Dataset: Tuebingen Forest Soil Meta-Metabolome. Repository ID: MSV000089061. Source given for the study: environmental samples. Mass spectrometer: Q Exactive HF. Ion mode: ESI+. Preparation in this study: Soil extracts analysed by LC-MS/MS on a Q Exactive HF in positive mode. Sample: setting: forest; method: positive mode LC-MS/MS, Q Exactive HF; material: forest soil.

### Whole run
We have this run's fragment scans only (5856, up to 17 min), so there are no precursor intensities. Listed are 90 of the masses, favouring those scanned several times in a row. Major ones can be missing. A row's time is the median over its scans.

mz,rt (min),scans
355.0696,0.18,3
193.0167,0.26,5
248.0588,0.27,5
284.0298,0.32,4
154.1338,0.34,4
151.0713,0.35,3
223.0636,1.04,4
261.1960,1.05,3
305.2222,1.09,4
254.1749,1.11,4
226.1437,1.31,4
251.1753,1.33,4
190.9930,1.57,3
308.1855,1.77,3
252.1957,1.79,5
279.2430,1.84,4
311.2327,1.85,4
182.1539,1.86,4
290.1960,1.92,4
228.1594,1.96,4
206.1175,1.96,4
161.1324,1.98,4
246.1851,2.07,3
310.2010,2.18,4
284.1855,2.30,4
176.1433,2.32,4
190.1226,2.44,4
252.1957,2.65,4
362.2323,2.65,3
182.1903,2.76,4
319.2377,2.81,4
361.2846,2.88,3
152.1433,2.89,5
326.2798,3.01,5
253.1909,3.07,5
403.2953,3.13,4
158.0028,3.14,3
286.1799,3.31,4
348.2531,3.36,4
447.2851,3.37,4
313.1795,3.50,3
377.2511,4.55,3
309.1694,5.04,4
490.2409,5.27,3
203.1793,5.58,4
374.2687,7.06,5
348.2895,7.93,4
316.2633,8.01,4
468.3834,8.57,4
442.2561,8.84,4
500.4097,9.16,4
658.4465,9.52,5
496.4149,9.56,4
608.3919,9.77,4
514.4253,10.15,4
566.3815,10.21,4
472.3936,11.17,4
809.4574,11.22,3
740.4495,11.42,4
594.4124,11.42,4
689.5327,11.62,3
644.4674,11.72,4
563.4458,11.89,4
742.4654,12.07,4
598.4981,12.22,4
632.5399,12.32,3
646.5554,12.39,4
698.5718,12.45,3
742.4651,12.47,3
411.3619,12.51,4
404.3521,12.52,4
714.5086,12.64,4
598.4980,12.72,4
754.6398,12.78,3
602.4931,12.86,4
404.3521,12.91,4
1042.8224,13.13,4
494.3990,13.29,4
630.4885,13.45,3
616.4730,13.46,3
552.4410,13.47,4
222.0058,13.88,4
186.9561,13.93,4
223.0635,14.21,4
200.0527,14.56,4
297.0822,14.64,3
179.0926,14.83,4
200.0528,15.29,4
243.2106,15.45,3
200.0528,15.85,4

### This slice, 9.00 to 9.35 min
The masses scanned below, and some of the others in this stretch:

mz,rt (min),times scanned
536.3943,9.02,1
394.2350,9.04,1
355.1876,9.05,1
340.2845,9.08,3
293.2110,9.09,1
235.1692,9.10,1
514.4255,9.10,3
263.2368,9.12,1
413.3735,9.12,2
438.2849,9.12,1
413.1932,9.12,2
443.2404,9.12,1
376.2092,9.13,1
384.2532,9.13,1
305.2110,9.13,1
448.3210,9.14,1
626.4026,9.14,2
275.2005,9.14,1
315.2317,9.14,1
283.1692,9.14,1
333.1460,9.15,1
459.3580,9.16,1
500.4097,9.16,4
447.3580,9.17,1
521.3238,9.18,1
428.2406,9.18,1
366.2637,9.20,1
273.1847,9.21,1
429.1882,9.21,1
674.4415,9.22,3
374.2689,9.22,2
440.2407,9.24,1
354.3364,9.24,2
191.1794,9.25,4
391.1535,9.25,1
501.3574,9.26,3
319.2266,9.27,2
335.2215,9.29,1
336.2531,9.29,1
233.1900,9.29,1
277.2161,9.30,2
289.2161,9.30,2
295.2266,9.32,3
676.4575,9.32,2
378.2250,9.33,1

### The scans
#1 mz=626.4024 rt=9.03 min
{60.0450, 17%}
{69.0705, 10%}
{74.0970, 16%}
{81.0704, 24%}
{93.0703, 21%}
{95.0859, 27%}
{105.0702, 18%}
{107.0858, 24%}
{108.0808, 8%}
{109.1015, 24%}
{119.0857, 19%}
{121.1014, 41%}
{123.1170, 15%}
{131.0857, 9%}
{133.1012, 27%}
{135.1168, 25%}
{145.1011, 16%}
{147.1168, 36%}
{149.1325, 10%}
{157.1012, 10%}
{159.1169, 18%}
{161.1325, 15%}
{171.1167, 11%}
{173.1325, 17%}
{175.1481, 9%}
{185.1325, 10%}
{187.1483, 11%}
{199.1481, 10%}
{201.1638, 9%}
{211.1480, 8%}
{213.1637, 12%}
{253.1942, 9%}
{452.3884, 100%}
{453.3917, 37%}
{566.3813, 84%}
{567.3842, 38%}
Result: Neutral losses: C2H4O2 to 566.3813. Fragments with one fitting formula: 119.0857 C9H11+, 109.1015 C8H13+, 108.0808 C7H10N+, 107.0858 C8H11+, 105.0702 C8H9+, 95.0859 C7H11+, 93.0703 C7H9+, 81.0704 C6H9+. Formula candidates: C35H57NNaO7+ 0.12.

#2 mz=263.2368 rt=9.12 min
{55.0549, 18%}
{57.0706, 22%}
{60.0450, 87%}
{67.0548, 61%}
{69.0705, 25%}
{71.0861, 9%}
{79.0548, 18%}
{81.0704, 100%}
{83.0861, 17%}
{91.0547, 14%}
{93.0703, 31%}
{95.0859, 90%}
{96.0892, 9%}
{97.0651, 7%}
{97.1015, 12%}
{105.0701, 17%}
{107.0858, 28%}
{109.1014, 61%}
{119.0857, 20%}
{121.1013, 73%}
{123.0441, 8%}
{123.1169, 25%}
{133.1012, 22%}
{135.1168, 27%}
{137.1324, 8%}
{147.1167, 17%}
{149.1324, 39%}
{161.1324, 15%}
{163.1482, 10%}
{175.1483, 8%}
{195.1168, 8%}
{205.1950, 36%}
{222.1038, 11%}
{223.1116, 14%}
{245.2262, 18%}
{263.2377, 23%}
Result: The ion is C18H31O+. (p = 1.00). Likely class: Fatty Acyls.
Assigned peaks: 263.2377 precursor | 245.2262 C18H29+ (loss of H2O) | 205.1950 C15H25+ (loss of C3H6O) | 175.1483 C13H19+ (loss of C5H12O) | 163.1482 C12H19+ | 137.1324 C10H17+ | 119.0857 C9H11+ | 109.1014 C8H13+ | 107.0858 C8H11+ | 105.0701 C8H9+ | 97.1015 C7H13+ | 97.0651 C6H9O+ | 95.0859 C7H11+ | 93.0703 C7H9+ | 91.0547 C7H7+ | 83.0861 C6H11+ | 81.0704 C6H9+ | 79.0548 C6H7+ | 71.0861 C5H11+ | 69.0705 C5H9+ | 67.0548 C5H7+ | 57.0706 C4H9+ | 55.0549 C4H7+

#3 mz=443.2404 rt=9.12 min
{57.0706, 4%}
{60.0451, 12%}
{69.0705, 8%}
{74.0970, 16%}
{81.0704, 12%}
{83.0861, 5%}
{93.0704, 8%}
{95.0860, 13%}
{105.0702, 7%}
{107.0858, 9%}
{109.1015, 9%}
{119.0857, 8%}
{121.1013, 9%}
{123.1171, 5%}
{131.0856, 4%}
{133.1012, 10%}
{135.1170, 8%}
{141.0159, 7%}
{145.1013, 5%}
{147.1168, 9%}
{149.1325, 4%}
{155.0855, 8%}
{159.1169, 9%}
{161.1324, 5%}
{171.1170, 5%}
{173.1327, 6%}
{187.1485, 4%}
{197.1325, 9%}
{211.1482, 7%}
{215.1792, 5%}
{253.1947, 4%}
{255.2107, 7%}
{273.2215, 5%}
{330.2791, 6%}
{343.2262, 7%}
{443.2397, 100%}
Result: Ion formula probably C24H36NaO6+. (p = 0.58).
Assigned peaks: 443.2397 precursor | 343.2262 C22H31O3+ | 273.2215 C19H29O+ | 255.2107 C19H27+ | 253.1947 C19H25+ | 215.1792 C16H23+ | 211.1482 C16H19+ | 197.1325 C15H17+ | 187.1485 C14H19+ | 155.0855 C12H11+ | 141.0159 C4H6NaO4+ | 119.0857 C9H11+ | 109.1015 C8H13+ | 107.0858 C8H11+ | 105.0702 C8H9+ | 95.0860 C7H11+ | 93.0704 C7H9+ | 83.0861 C6H11+ | 81.0704 C6H9+ | 69.0705 C5H9+ | 57.0706 C4H9+

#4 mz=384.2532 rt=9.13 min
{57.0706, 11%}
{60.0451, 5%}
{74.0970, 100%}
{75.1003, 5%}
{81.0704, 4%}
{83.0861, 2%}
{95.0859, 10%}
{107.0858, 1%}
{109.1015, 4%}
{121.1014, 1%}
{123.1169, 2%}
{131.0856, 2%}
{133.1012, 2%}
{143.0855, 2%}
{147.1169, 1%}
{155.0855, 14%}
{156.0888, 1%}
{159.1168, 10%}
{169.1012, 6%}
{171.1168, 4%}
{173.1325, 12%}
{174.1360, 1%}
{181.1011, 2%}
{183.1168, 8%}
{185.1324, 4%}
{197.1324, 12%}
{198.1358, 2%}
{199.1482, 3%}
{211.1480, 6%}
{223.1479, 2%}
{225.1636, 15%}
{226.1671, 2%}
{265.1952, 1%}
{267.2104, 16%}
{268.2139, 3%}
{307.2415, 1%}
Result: Ion formula probably C24H34NO3+. (p = 0.79).
Assigned peaks: 267.2104 C20H27+ | 225.1636 C17H21+ | 211.1480 C16H19+ | 197.1324 C15H17+ | 183.1168 C14H15+ | 169.1012 C13H13+ | 155.0855 C12H11+ | 109.1015 C8H13+ | 95.0859 C7H11+ | 74.0970 C4H12N+ | 60.0451 C2H6NO+ | 57.0706 C4H9+

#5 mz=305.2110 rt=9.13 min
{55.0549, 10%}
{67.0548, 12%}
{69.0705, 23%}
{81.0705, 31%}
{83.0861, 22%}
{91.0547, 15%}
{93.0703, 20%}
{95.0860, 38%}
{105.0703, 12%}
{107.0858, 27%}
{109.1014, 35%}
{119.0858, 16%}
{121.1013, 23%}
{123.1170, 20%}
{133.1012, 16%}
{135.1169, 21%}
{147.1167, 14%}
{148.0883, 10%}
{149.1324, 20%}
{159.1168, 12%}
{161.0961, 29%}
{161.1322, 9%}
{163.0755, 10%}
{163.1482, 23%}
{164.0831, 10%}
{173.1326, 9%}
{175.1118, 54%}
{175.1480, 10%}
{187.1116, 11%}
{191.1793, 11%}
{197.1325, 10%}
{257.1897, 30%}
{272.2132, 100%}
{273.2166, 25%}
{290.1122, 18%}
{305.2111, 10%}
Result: Ion C19H29O3+, likely [M+H]+ of C19H28O3; structure open. (p = 0.83).
Assigned peaks: 305.2111 precursor | 257.1897 C18H25O+ (loss of CH4O2) | 191.1793 C14H23+ | 187.1116 C13H15O+ | 175.1480 C13H19+ | 175.1118 C12H15O+ | 164.0831 C10H12O2+• | 163.1482 C12H19+ | 163.0755 C10H11O2+ | 161.0961 C11H13O+ | 119.0858 C9H11+ | 109.1014 C8H13+ | 107.0858 C8H11+ | 105.0703 C8H9+ | 95.0860 C7H11+ | 93.0703 C7H9+ | 91.0547 C7H7+ | 83.0861 C6H11+ | 81.0705 C6H9+ | 69.0705 C5H9+ | 67.0548 C5H7+ | 55.0549 C4H7+

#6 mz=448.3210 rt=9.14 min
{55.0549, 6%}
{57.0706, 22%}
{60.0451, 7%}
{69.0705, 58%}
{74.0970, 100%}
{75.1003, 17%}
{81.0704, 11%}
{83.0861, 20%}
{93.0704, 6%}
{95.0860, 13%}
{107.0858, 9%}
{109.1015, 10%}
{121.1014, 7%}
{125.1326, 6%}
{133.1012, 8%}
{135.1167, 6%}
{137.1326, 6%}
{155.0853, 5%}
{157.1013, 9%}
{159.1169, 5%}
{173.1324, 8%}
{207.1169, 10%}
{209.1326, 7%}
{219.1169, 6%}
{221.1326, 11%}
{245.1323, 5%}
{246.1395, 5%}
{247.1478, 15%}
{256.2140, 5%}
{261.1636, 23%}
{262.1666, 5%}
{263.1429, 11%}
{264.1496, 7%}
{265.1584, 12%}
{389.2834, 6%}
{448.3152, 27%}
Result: Fragments with one fitting formula: 155.0853 C12H11+, 137.1326 C10H17+, 125.1326 C9H17+, 109.1015 C8H13+, 107.0858 C8H11+, 95.0860 C7H11+, 93.0704 C7H9+, 83.0861 C6H11+.

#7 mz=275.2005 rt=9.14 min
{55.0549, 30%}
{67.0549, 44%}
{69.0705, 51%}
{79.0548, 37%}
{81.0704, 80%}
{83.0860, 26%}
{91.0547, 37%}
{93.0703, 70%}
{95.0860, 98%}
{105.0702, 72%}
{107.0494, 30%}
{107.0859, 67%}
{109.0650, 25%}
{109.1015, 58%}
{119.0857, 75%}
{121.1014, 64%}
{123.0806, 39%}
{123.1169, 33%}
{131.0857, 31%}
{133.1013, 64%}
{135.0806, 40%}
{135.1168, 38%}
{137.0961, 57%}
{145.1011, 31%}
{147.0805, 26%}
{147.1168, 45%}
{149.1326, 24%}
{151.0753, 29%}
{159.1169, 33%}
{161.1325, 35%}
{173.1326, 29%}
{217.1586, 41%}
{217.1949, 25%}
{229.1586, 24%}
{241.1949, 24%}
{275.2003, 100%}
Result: The ion is C18H27O2+. (p = 1.00). Likely class: Fatty Acyls.
Assigned peaks: 275.2003 precursor | 229.1586 C16H21O+ (loss of C2H6O) | 217.1949 C16H25+ (loss of C2H2O2) | 217.1586 C15H21O+ (loss of C3H6O) | 151.0753 C9H11O2+ | 147.0805 C10H11O+ | 137.0961 C9H13O+ | 135.0806 C9H11O+ | 123.0806 C8H11O+ | 119.0857 C9H11+ | 109.1015 C8H13+ | 109.0650 C7H9O+ | 107.0859 C8H11+ | 107.0494 C7H7O+ | 105.0702 C8H9+ | 95.0860 C7H11+ | 93.0703 C7H9+ | 91.0547 C7H7+ | 83.0860 C6H11+ | 81.0704 C6H9+ | 79.0548 C6H7+ | 69.0705 C5H9+ | 67.0549 C5H7+ | 55.0549 C4H7+

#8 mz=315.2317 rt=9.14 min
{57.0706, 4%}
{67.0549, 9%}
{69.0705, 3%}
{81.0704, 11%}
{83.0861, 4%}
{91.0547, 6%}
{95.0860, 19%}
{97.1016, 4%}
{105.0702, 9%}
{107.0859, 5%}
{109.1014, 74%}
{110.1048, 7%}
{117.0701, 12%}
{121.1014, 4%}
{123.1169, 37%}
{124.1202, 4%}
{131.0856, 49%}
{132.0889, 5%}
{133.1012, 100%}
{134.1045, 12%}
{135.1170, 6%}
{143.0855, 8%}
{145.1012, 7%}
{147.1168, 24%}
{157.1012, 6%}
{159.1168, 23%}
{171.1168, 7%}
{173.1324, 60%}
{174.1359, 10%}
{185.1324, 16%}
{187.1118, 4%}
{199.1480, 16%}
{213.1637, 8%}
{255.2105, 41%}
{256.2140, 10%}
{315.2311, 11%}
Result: The ion is C21H31O2+. (p = 1.00). Likely class: Prenol lipids.
Assigned peaks: 315.2311 precursor | 255.2105 C19H27+ (loss of C2H4O2) | 213.1637 C16H21+ | 199.1480 C15H19+ | 187.1118 C13H15O+ | 143.0855 C11H11+ | 117.0701 C9H9+ | 109.1014 C8H13+ | 107.0859 C8H11+ | 105.0702 C8H9+ | 95.0860 C7H11+ | 91.0547 C7H7+ | 81.0704 C6H9+ | 67.0549 C5H7+ | 57.0706 C4H9+

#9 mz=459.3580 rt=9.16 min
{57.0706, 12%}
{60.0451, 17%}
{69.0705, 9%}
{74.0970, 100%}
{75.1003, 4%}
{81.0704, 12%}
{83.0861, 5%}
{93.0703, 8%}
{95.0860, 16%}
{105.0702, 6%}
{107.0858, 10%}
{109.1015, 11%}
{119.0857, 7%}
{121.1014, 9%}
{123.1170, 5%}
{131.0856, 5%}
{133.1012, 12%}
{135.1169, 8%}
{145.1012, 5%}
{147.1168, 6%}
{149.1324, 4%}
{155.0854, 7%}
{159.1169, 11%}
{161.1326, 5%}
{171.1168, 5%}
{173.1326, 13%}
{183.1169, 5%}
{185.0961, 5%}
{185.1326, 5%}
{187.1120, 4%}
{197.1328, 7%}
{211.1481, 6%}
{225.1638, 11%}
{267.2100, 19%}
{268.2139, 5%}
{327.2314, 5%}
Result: Ion formula probably C28H47N2O3+. (p = 0.58).
Assigned peaks: 327.2314 C22H31O2+ | 267.2100 C20H27+ | 225.1638 C17H21+ | 211.1481 C16H19+ | 197.1328 C15H17+ | 187.1120 C13H15O+ | 185.0961 C13H13O+ | 183.1169 C14H15+ | 155.0854 C12H11+ | 119.0857 C9H11+ | 109.1015 C8H13+ | 107.0858 C8H11+ | 105.0702 C8H9+ | 95.0860 C7H11+ | 93.0703 C7H9+ | 83.0861 C6H11+ | 81.0704 C6H9+ | 74.0970 C4H12N+ | 69.0705 C5H9+ | 60.0451 C2H6NO+ | 57.0706 C4H9+

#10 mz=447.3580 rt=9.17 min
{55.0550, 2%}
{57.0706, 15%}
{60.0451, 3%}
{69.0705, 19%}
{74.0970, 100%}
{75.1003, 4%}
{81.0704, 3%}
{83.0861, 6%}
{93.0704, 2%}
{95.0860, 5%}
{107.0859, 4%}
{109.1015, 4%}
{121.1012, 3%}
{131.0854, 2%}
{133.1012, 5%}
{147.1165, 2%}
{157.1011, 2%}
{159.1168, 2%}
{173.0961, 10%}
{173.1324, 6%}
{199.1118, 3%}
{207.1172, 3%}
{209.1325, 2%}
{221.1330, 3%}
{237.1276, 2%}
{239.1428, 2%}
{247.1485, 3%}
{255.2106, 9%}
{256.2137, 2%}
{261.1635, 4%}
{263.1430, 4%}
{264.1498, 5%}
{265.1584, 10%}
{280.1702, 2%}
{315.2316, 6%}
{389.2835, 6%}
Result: Fragments with one fitting formula: 83.0861 C6H11+.

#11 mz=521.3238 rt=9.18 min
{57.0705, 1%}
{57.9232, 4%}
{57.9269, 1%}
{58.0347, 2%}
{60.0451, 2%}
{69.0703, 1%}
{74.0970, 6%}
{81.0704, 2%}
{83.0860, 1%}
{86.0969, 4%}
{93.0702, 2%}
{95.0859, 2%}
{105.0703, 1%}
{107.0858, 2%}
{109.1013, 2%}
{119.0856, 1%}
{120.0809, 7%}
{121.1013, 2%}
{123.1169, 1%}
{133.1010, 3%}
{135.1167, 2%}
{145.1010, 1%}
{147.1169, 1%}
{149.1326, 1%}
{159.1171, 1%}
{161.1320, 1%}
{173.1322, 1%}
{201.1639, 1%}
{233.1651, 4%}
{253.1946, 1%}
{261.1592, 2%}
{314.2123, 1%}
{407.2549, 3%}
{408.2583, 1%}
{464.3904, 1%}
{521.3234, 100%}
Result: Fragments with one fitting formula: 120.0809 C8H10N+, 119.0856 C9H11+, 109.1013 C8H13+, 107.0858 C8H11+, 105.0703 C8H9+, 95.0859 C7H11+, 93.0702 C7H9+, 86.0969 C5H12N+, 83.0860 C6H11+, 81.0704 C6H9+, 69.0703 C5H9+. Commonly read as 120.0809 (phenylalanine immonium), 86.0969 (leucine or isoleucine immonium), though other structures fit.

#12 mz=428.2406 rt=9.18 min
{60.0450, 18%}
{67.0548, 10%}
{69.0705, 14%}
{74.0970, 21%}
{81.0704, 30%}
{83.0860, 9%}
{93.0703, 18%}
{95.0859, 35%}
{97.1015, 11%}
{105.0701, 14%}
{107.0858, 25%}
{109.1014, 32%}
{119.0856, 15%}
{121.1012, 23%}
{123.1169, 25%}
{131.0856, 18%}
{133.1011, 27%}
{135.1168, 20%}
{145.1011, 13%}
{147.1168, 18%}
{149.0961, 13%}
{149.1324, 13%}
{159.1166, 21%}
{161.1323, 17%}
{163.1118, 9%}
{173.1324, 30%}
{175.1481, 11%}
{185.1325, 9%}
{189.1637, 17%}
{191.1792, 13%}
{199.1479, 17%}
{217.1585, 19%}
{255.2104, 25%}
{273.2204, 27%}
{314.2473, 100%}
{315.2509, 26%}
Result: Ion formula probably C23H35NNaO5+. Another ion of the same compound would help confirm this. (p = 0.71).
Assigned peaks: 314.2473 C21H32NO+ | 255.2104 C19H27+ | 217.1585 C15H21O+ | 199.1479 C15H19+ | 191.1792 C14H23+ | 189.1637 C14H21+ | 175.1481 C13H19+ | 163.1118 C11H15O+ | 149.0961 C10H13O+ | 119.0856 C9H11+ | 109.1014 C8H13+ | 107.0858 C8H11+ | 105.0701 C8H9+ | 97.1015 C7H13+ | 95.0859 C7H11+ | 93.0703 C7H9+ | 83.0860 C6H11+ | 81.0704 C6H9+ | 74.0970 C4H12N+ | 69.0705 C5H9+ | 67.0548 C5H7+ | 60.0450 C2H6NO+

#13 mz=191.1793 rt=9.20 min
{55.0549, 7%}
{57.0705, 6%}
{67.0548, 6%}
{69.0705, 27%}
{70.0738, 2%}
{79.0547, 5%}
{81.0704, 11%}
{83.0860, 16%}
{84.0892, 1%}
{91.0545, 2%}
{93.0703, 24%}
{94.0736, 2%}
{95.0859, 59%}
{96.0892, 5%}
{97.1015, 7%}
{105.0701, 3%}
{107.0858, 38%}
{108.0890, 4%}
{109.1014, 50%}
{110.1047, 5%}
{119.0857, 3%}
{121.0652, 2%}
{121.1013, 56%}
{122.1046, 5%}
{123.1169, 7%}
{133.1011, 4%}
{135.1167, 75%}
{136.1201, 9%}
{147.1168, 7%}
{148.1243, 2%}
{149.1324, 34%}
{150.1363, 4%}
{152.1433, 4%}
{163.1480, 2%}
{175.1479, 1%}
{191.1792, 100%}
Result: The ion is C14H23+. (p = 1.00).
Assigned peaks: 191.1792 precursor | 109.1014 C8H13+ (loss of C6H10) | 107.0858 C8H11+ (loss of C6H12) | 97.1015 C7H13+ (loss of C7H10) | 95.0859 C7H11+ (loss of C7H12) | 93.0703 C7H9+ (loss of C7H14) | 83.0860 C6H11+ | 81.0704 C6H9+ | 79.0547 C6H7+ | 69.0705 C5H9+ | 67.0548 C5H7+ | 57.0705 C4H9+ | 55.0549 C4H7+

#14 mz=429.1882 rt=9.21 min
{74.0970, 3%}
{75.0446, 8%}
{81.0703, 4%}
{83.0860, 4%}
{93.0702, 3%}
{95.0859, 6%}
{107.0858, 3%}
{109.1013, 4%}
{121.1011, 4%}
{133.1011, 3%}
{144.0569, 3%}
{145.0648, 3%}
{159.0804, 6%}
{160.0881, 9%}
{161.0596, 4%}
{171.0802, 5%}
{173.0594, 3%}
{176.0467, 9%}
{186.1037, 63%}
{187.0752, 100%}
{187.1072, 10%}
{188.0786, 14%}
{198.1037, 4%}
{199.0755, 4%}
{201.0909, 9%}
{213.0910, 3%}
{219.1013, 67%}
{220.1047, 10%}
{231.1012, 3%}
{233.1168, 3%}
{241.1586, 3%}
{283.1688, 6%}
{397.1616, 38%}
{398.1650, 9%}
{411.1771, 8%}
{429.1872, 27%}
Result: Ion C22H30NaO7+, likely [M+Na]+ of C22H30O7; structure open. This scan alone may not settle the call. (p = 0.72).
Assigned peaks: 429.1872 precursor | 411.1771 C22H28NaO6+ (loss of H2O) | 397.1616 C21H26NaO6+ (loss of CH4O) | 283.1688 C19H23O2+ | 219.1013 C13H15O3+ | 201.0909 C13H13O2+ | 199.0755 C13H11O2+ | 187.0752 C12H11O2+ | 186.1037 C13H14O+• | 171.0802 C12H11O+ | 159.0804 C11H11O+ | 109.1013 C8H13+ | 95.0859 C7H11+ | 83.0860 C6H11+ | 75.0446 C3H7O2+

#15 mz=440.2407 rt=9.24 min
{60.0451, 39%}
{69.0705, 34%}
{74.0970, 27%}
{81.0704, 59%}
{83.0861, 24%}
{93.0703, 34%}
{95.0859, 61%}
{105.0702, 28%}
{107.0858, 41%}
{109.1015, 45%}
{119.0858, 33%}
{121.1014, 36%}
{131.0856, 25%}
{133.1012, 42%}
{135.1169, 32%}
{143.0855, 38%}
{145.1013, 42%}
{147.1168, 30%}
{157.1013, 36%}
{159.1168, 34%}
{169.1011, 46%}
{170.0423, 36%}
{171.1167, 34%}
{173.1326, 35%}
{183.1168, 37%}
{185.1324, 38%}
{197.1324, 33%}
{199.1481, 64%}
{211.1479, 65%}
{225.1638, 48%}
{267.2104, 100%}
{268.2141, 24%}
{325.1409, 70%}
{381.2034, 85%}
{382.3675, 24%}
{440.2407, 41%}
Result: Ion formula probably C24H35NNaO5+. Another ion of the same compound would help confirm this. (p = 0.60).
Assigned peaks: 440.2407 precursor | 381.2034 C22H30NaO4+ (loss of C2H5NO) | 325.1409 C18H22NaO4+ | 267.2104 C20H27+ | 225.1638 C17H21+ | 211.1479 C16H19+ | 199.1481 C15H19+ | 197.1324 C15H17+ | 183.1168 C14H15+ | 170.0423 C5H9NNaO4+ | 169.1011 C13H13+ | 143.0855 C11H11+ | 119.0858 C9H11+ | 109.1015 C8H13+ | 107.0858 C8H11+ | 105.0702 C8H9+ | 95.0859 C7H11+ | 93.0703 C7H9+ | 83.0861 C6H11+ | 81.0704 C6H9+ | 74.0970 C4H12N+ | 69.0705 C5H9+ | 60.0451 C2H6NO+

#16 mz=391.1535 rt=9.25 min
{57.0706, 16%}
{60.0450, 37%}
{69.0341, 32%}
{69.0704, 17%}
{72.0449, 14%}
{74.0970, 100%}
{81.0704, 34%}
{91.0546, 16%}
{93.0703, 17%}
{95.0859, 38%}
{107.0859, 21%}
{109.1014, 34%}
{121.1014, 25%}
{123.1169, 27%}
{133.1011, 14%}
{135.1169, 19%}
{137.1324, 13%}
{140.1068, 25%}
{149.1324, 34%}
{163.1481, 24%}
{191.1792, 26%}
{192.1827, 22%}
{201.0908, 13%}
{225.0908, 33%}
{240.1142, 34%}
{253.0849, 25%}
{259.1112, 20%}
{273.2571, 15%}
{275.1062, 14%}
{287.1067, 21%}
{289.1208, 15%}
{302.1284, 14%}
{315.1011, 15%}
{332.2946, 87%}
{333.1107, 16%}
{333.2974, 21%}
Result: Neutral losses: C5H8O4 to 259.1112. Fragments with one fitting formula: 163.1481 C12H19+, 140.1068 C8H14NO+, 137.1324 C10H17+, 109.1014 C8H13+, 107.0859 C8H11+, 95.0859 C7H11+, 93.0703 C7H9+, 91.0546 C7H7+, 81.0704 C6H9+, 74.0970 C4H12N+, 72.0449 C3H6NO+. Commonly read as 91.0546 (benzyl or tropylium), though other structures fit.

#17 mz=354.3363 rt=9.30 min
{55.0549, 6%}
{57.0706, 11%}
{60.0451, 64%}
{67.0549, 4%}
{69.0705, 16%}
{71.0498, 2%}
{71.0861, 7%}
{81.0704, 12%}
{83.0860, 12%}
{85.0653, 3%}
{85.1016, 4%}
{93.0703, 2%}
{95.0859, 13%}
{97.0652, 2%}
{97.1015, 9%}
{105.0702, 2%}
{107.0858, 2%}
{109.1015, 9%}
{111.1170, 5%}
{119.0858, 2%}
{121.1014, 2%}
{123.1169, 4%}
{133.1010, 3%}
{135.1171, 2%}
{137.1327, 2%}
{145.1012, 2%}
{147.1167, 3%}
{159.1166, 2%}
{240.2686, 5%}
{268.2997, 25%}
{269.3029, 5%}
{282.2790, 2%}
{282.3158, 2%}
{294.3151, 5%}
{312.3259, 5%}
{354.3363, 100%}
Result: Ion C22H44NO2+, likely [M+H]+ of C22H43NO2; structure open. (p = 0.80).
Assigned peaks: 354.3363 precursor | 312.3259 C20H42NO+ (loss of C2H2O) | 294.3151 C20H40N+ (loss of C2H4O2) | 268.2997 C18H38N+ (loss of C4H6O2) | 240.2686 C16H34N+ | 111.1170 C8H15+ | 109.1015 C8H13+ | 97.1015 C7H13+ | 95.0859 C7H11+ | 85.1016 C6H13+ | 85.0653 C5H9O+ | 83.0860 C6H11+ | 81.0704 C6H9+ | 71.0861 C5H11+ | 69.0705 C5H9+ | 67.0549 C5H7+ | 60.0451 C2H6NO+ | 57.0706 C4H9+ | 55.0549 C4H7+

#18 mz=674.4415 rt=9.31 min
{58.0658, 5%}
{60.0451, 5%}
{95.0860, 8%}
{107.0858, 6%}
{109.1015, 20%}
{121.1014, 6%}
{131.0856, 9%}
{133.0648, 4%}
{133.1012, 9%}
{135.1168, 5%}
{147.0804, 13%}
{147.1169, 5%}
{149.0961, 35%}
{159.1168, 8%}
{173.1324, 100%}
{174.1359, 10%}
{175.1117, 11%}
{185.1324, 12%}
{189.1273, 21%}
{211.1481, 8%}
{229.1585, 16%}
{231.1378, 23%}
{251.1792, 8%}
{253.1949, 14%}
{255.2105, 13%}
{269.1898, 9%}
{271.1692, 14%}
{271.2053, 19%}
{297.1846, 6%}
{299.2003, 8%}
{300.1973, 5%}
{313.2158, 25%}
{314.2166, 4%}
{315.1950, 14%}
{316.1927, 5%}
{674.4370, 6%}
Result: Formula candidates: C42H60NO6+ 0.56. If C42H60NO6+: fragment formulas: 315.1950 C20H27O3+, 313.2158 C21H29O2+, 299.2003 C20H27O2+, 297.1846 C20H25O2+, 271.2053 C19H27O+, 271.1692 C18H23O2+, 269.1898 C19H25O+, 255.2105 C19H27+, 253.1949 C19H25+, 251.1792 C19H23+, 231.1378 C15H19O2+, 229.1585 C16H21O+, 211.1481 C16H19+, 189.1273 C13H17O+, 175.1117 C12H15O+, 149.0961 C10H13O+, 147.0804 C10H11O+, 133.0648 C9H9O+, 109.1015 C8H13+, 107.0858 C8H11+, 95.0860 C7H11+, 60.0451 C2H6NO+, 58.0658 C3H8N+.

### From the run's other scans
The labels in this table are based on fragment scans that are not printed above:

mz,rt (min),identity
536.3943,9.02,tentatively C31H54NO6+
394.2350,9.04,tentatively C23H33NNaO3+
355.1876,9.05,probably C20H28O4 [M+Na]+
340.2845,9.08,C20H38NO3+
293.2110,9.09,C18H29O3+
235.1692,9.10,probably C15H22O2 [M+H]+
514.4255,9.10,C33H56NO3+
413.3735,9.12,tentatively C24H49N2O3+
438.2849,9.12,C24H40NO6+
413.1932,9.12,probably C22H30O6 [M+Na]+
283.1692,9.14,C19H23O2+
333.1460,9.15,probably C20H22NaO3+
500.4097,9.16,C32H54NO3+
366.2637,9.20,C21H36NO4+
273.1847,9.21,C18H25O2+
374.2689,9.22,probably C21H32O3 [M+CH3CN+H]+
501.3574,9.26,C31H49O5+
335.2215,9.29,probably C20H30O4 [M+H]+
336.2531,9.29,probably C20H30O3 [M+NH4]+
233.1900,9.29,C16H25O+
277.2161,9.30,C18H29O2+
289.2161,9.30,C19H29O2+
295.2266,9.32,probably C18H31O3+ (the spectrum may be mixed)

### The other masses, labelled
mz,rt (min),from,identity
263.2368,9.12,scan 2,C18H31O+
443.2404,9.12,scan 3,tentatively C24H36NaO6+
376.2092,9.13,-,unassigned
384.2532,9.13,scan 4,tentatively C24H34NO3+
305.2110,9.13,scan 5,probably C19H28O3 [M+H]+
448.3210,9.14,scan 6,unassigned
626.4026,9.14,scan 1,unassigned
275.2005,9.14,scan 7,C18H27O2+
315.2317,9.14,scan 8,C21H31O2+
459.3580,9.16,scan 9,tentatively C28H47N2O3+
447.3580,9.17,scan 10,unassigned
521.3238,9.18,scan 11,unassigned
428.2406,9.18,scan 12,tentatively C23H35NNaO5+
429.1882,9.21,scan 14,probably C22H30O7 [M+Na]+
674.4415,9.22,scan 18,unassigned
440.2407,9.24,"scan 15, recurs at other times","tentatively C24H35NNaO5+ (perhaps background, or a peak's tail)"
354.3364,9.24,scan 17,probably C22H43NO2 [M+H]+
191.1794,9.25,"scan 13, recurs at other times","C14H23+ (perhaps background, or a peak's tail)"
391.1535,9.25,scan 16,unassigned
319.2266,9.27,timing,probably [M+H]+ of the molecule that gives 336.2531 (C20H30O3)
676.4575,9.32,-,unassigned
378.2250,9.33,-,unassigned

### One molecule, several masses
- At 9.29 min, 2 masses probably come from one molecule, C20H30O3: 336.2531 [M+NH4]+ and 319.2266 [M+H]+.